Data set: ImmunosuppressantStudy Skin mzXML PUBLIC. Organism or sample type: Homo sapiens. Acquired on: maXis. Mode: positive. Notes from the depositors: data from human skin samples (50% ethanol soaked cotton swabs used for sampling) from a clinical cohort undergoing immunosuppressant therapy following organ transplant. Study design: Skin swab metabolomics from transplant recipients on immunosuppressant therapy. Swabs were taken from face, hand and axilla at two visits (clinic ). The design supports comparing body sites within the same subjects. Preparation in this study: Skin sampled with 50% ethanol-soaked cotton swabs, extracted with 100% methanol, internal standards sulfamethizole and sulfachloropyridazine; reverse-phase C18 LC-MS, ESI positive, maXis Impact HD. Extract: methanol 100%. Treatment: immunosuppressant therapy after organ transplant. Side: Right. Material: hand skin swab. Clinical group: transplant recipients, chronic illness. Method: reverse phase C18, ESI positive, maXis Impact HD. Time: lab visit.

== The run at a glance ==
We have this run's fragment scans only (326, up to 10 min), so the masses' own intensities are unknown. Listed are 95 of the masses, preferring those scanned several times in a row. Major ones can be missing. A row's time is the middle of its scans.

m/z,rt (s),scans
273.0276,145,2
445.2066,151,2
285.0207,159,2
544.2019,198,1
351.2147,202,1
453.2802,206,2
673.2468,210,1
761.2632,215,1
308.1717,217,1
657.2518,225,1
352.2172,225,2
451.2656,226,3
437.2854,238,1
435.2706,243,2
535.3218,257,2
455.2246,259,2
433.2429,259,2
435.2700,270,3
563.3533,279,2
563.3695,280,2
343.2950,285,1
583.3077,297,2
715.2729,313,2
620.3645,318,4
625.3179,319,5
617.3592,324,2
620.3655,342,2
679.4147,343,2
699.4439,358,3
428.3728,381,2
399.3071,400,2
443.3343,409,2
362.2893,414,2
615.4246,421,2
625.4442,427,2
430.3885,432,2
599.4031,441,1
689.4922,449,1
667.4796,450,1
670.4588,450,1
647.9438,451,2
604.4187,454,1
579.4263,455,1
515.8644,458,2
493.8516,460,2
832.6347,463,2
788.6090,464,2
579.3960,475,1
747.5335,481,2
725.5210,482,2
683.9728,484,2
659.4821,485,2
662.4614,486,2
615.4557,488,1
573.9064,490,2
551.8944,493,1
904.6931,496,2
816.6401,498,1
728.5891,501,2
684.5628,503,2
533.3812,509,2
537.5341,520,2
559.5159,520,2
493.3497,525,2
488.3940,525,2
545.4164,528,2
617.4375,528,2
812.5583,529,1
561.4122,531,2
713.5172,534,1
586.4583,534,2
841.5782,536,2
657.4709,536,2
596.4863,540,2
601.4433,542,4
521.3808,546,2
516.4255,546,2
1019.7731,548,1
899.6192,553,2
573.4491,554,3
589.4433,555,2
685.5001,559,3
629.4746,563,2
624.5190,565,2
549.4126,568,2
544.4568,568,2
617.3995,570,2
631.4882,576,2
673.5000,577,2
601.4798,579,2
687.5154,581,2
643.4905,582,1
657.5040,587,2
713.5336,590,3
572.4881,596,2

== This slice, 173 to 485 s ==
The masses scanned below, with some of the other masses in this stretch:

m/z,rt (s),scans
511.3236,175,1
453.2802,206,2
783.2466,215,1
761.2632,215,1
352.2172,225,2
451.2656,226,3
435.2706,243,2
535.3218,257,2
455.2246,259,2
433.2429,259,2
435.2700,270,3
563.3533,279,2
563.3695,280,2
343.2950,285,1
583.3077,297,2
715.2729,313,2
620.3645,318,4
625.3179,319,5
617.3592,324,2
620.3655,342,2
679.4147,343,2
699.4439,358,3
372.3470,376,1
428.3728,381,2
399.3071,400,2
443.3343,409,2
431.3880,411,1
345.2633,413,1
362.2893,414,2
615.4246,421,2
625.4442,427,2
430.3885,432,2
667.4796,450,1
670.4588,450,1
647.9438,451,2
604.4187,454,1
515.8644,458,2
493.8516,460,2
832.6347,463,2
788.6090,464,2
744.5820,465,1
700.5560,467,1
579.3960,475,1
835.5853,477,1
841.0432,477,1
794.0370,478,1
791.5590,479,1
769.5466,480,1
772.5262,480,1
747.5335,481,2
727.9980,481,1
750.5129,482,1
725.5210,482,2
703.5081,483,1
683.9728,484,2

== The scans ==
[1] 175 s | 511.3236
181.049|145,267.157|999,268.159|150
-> Ion formula C26H48NaO8+; adduct and structure open.
Peak formulas, by exact mass:
- 181.049 = C9H9O4+
- 267.157 = C13H24NaO4+

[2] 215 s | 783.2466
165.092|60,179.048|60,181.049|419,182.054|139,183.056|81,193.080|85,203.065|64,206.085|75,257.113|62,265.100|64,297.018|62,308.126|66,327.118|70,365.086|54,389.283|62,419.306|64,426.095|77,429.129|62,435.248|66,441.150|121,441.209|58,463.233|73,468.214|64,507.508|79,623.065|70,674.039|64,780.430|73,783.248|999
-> Likely formula C37H44O17 ([M+Na]+, ion C37H44NaO17+). Another ion of the same compound would help confirm this.
Peak formulas, by exact mass:
- 165.092 = C10H13O2+
- 179.048 = C11H8NaO+
- 181.049 = C9H9O4+
- 257.113 = C14H18NaO3+
- 308.126 = C16H20O6+•
- 327.118 = C26H15+
- 435.248 = C26H36NaO4+
- 441.150 = C22H26NaO8+
- 783.248 = C37H44NaO17+ (precursor)

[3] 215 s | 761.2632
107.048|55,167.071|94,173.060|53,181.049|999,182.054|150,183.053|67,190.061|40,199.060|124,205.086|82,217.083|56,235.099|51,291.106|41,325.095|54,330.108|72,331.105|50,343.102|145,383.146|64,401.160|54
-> Appears at about the same time as scan 2, and together they fit one molecule, C37H44O17, as [M+Na]+ there and [M+H]+ here. That would make the ion C37H45O17+.
Peak formulas, by exact mass:
- 107.048 = C7H7O+
- 167.071 = C9H11O3+
- 173.060 = C11H9O2+
- 181.049 = C9H9O4+
- 199.060 = C9H11O5+
- 205.086 = C12H13O3+
- 291.106 = C12H19O8+
- 343.102 = C15H19O9+
- 401.160 = C22H25O7+

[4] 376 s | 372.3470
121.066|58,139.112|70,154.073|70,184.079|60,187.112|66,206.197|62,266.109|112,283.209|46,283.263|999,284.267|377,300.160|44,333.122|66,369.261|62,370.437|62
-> Ion formula C22H46NO3+; adduct and structure open.
Peak formulas, by exact mass:
- 121.066 = C8H9O+
- 139.112 = C9H15O+
- 283.263 = C18H35O2+

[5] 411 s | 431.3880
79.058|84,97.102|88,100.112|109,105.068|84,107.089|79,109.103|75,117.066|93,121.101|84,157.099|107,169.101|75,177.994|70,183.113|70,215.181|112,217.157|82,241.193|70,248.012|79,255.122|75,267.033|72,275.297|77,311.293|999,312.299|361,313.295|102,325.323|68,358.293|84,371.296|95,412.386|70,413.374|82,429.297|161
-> Ion formula C29H51O2+; adduct and structure open.
Peak formulas, by exact mass:
- 97.102 = C7H13+
- 121.101 = C9H13+
- 169.101 = C13H13+
- 215.181 = C16H23+
- 311.293 = C20H39O2+

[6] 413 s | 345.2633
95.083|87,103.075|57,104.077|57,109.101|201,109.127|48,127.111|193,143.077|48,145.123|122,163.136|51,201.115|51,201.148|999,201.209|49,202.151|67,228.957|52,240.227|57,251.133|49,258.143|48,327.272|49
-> Ion formula C19H37O5+; adduct and structure open. Another ion of the same compound would help confirm this.
Peak formulas, by exact mass:
- 103.075 = C5H11O2+
- 109.101 = C8H13+
- 145.123 = C8H17O2+
- 201.148 = C11H21O3+

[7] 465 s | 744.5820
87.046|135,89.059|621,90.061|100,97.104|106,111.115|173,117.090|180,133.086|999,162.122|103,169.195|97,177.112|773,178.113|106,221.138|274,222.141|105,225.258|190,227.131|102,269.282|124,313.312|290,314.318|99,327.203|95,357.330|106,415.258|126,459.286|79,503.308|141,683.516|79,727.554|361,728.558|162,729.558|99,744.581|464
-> Likely formula C38H78O12 ([M+NH4]+, ion C38H82NO12+).
Candidates for C38H78O12 [M+NH4]+, with the chance of each:
- CCCCCCCCCCCCCCCCOCCOCCOCCOCCOCCOCCOCCOCCOCCOCCOCCO (43%)
- none of these (57%)
Peak formulas, by exact mass:
- 89.059 = C4H9O2+
- 133.086 = C6H13O3+
- 169.195 = C12H25+
- 177.112 = C8H17O4+
- 221.138 = C10H21O5+
- 225.258 = C16H33+
- 227.131 = C15H17NO+•
- 313.312 = C20H41O2+
- 503.308 = C22H47O12+
- 727.554 = C38H79O12+
- 744.581 = C38H82NO12+ (precursor)

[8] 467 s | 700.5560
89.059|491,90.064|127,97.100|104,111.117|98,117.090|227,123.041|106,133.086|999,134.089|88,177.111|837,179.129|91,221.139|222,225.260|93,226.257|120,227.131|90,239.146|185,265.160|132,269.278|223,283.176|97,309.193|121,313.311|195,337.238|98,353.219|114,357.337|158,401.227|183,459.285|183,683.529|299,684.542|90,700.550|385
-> Likely formula C36H74O11 ([M+NH4]+, ion C36H78NO11+). Likely class: Organooxygen compounds.
Candidates for C36H74O11 [M+NH4]+, with the chance of each:
- CCCCCCCCCCCCCCCCOCCOCCOCCOCCOCCOCCOCCOCCOCCOCCO (44%)
- none of these (56%)
Peak formulas, by exact mass:
- 89.059 = C4H9O2+
- 97.100 = C7H13+
- 111.117 = C8H15+
- 117.090 = C6H13O2+
- 133.086 = C6H13O3+
- 177.111 = C8H17O4+
- 179.129 = C8H19O4+
- 221.139 = C10H21O5+
- 265.160 = C19H21O+
- 283.176 = C12H27O7+
- 309.193 = C17H27NO4+•
- 313.311 = C20H41O2+
- 337.238 = C20H33O4+
- 353.219 = C16H33O8+
- 357.337 = C22H45O3+
- 683.529 = C36H75O11+
- 700.550 = C36H78NO11+ (precursor)

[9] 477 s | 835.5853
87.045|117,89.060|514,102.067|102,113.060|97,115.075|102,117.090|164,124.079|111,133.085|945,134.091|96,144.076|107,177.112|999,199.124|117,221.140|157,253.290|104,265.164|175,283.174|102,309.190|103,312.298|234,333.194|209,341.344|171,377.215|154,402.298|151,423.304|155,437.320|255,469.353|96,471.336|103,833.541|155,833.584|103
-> By mass alone: 144.076 C5H10N3O2+, 89.060 C4H9O2+, 87.045 C4H7O2+. Possible markers: 89.060 (polyethylene glycol unit).

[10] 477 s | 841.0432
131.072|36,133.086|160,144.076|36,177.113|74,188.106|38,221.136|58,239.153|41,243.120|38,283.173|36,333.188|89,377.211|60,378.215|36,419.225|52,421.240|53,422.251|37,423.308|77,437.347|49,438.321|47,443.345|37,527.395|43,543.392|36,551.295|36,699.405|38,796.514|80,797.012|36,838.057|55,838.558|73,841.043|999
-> By mass alone: 144.076 C5H10N3O2+, 133.086 C6H13O3+. Possible markers: 133.086 (polyethylene glycol unit).

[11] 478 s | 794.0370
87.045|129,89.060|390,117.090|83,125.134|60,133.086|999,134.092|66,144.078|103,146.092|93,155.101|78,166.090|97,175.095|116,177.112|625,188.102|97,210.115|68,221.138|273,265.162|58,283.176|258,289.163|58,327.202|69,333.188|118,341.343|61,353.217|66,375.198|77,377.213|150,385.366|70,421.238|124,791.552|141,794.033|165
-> By mass alone: 89.060 C4H9O2+, 87.045 C4H7O2+. Possible markers: 89.060 (polyethylene glycol unit).

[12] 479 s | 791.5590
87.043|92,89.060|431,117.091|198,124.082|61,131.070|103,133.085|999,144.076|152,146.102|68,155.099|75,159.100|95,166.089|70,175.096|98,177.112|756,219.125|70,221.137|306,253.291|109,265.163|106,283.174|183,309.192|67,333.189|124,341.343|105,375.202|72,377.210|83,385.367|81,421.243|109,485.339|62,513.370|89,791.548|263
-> By mass alone: 144.076 C5H10N3O2+, 89.060 C4H9O2+, 87.043 C4H7O2+. Possible markers: 89.060 (polyethylene glycol unit).

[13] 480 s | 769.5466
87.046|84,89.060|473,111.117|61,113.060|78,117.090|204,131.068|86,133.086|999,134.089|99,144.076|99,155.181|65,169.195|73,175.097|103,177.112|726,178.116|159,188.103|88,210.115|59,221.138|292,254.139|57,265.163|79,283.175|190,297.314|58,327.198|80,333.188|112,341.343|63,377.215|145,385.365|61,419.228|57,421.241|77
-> By mass alone: 169.195 C12H25+, 144.076 C5H10N3O2+, 113.060 C6H9O2+, 111.117 C8H15+, 89.060 C4H9O2+. Possible markers: 89.060 (polyethylene glycol unit).

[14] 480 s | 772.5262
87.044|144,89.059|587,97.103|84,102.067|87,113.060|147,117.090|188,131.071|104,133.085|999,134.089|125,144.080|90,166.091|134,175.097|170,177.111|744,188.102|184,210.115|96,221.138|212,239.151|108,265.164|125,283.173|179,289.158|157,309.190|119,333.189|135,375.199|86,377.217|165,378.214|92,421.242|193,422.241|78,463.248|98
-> By mass alone: 131.071 C6H11O3+, 89.059 C4H9O2+, 87.044 C4H7O2+. Possible markers: 89.059 (polyethylene glycol unit).

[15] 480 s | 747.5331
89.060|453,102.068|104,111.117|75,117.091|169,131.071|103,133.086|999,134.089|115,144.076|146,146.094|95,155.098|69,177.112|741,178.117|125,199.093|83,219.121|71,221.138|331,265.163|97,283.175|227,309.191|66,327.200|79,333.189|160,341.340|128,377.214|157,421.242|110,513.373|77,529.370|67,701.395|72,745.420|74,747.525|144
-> By mass alone: 144.076 C5H10N3O2+, 111.117 C8H15+, 89.060 C4H9O2+. Possible markers: 89.060 (polyethylene glycol unit).

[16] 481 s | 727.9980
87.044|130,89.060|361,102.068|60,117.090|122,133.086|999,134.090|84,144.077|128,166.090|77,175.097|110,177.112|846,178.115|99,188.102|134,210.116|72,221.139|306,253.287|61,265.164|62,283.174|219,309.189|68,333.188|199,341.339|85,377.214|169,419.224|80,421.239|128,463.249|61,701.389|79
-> By mass alone: 144.077 C5H10N3O2+, 89.060 C4H9O2+, 87.044 C4H7O2+. Possible markers: 89.060 (polyethylene glycol unit).

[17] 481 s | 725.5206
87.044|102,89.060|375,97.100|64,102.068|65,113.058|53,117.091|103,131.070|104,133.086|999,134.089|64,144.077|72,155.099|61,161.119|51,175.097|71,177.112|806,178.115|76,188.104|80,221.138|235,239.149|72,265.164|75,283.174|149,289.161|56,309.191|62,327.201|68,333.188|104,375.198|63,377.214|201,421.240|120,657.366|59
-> By mass alone: 89.060 C4H9O2+, 87.044 C4H7O2+. Possible markers: 89.060 (polyethylene glycol unit).

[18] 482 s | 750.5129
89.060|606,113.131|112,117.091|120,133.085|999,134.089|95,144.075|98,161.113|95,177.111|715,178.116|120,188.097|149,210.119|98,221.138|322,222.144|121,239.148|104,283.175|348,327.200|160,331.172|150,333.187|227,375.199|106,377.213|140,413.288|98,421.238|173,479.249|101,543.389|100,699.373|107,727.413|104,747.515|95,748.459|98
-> By mass alone: 117.091 C6H13O2+, 89.060 C4H9O2+. Possible markers: 89.060 (polyethylene glycol unit).

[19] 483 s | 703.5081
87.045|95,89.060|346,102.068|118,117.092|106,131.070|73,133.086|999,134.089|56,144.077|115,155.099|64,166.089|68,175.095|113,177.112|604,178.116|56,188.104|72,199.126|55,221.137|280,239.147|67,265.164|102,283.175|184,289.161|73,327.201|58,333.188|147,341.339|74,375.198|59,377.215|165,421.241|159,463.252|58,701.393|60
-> By mass alone: 117.092 C6H13O2+, 89.060 C4H9O2+, 87.045 C4H7O2+. Possible markers: 89.060 (polyethylene glycol unit).

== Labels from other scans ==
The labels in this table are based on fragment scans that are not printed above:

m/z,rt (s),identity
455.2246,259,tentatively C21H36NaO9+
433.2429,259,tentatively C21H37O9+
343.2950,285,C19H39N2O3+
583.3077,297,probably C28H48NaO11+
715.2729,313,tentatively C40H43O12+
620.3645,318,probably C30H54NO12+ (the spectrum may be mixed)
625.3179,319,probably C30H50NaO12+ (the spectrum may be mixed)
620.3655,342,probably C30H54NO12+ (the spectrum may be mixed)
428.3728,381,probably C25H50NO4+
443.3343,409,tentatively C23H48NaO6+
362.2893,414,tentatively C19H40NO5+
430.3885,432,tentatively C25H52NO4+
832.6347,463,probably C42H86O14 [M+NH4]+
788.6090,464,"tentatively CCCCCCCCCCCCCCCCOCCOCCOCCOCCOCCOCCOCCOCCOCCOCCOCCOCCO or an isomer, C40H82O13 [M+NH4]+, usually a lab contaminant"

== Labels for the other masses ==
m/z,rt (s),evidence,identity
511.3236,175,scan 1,C26H48NaO8+
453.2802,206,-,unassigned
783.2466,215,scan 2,probably C37H44O17 [M+Na]+
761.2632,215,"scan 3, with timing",probably [M+H]+ of the molecule that gives 783.2466 (C37H44O17)
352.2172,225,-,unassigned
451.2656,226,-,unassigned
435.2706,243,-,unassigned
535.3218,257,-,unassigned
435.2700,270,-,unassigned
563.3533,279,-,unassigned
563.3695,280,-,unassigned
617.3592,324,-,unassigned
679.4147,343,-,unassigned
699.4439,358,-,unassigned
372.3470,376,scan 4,C22H46NO3+
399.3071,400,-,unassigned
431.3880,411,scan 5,C29H51O2+
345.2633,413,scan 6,probably C19H37O5+
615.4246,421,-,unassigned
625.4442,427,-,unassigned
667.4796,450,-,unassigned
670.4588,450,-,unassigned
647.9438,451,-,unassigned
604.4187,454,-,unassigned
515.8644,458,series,"likely a PEG-type polymer or detergent, in a series with steps of C2H4O"
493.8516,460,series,"likely a PEG-type polymer or detergent, in a series with steps of C2H4O"
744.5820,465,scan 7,probably C38H78O12 [M+NH4]+
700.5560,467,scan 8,probably C36H74O11 [M+NH4]+
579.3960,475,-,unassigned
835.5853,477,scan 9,unassigned
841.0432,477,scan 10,unassigned
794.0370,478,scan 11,unassigned
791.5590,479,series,"likely a PEG-type polymer or detergent, in a series with steps of C2H4O"
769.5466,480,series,"likely a PEG-type polymer or detergent, in a series with steps of C2H4O"
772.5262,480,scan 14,unassigned
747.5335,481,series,"likely a PEG-type polymer or detergent, in a series with steps of C2H4O"
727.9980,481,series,"likely a PEG-type polymer or detergent, in a series with steps of C2H4O"
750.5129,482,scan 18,unassigned
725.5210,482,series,"likely a PEG-type polymer or detergent, in a series with steps of C2H4O"
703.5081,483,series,"likely a PEG-type polymer or detergent, in a series with steps of C2H4O"
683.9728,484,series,"likely a PEG-type polymer or detergent, in a series with steps of C2H4O"

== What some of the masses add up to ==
- At 215 s, 2 masses probably come from one molecule, C37H44O17: 783.2466 [M+Na]+ and 761.2632 [M+H]+.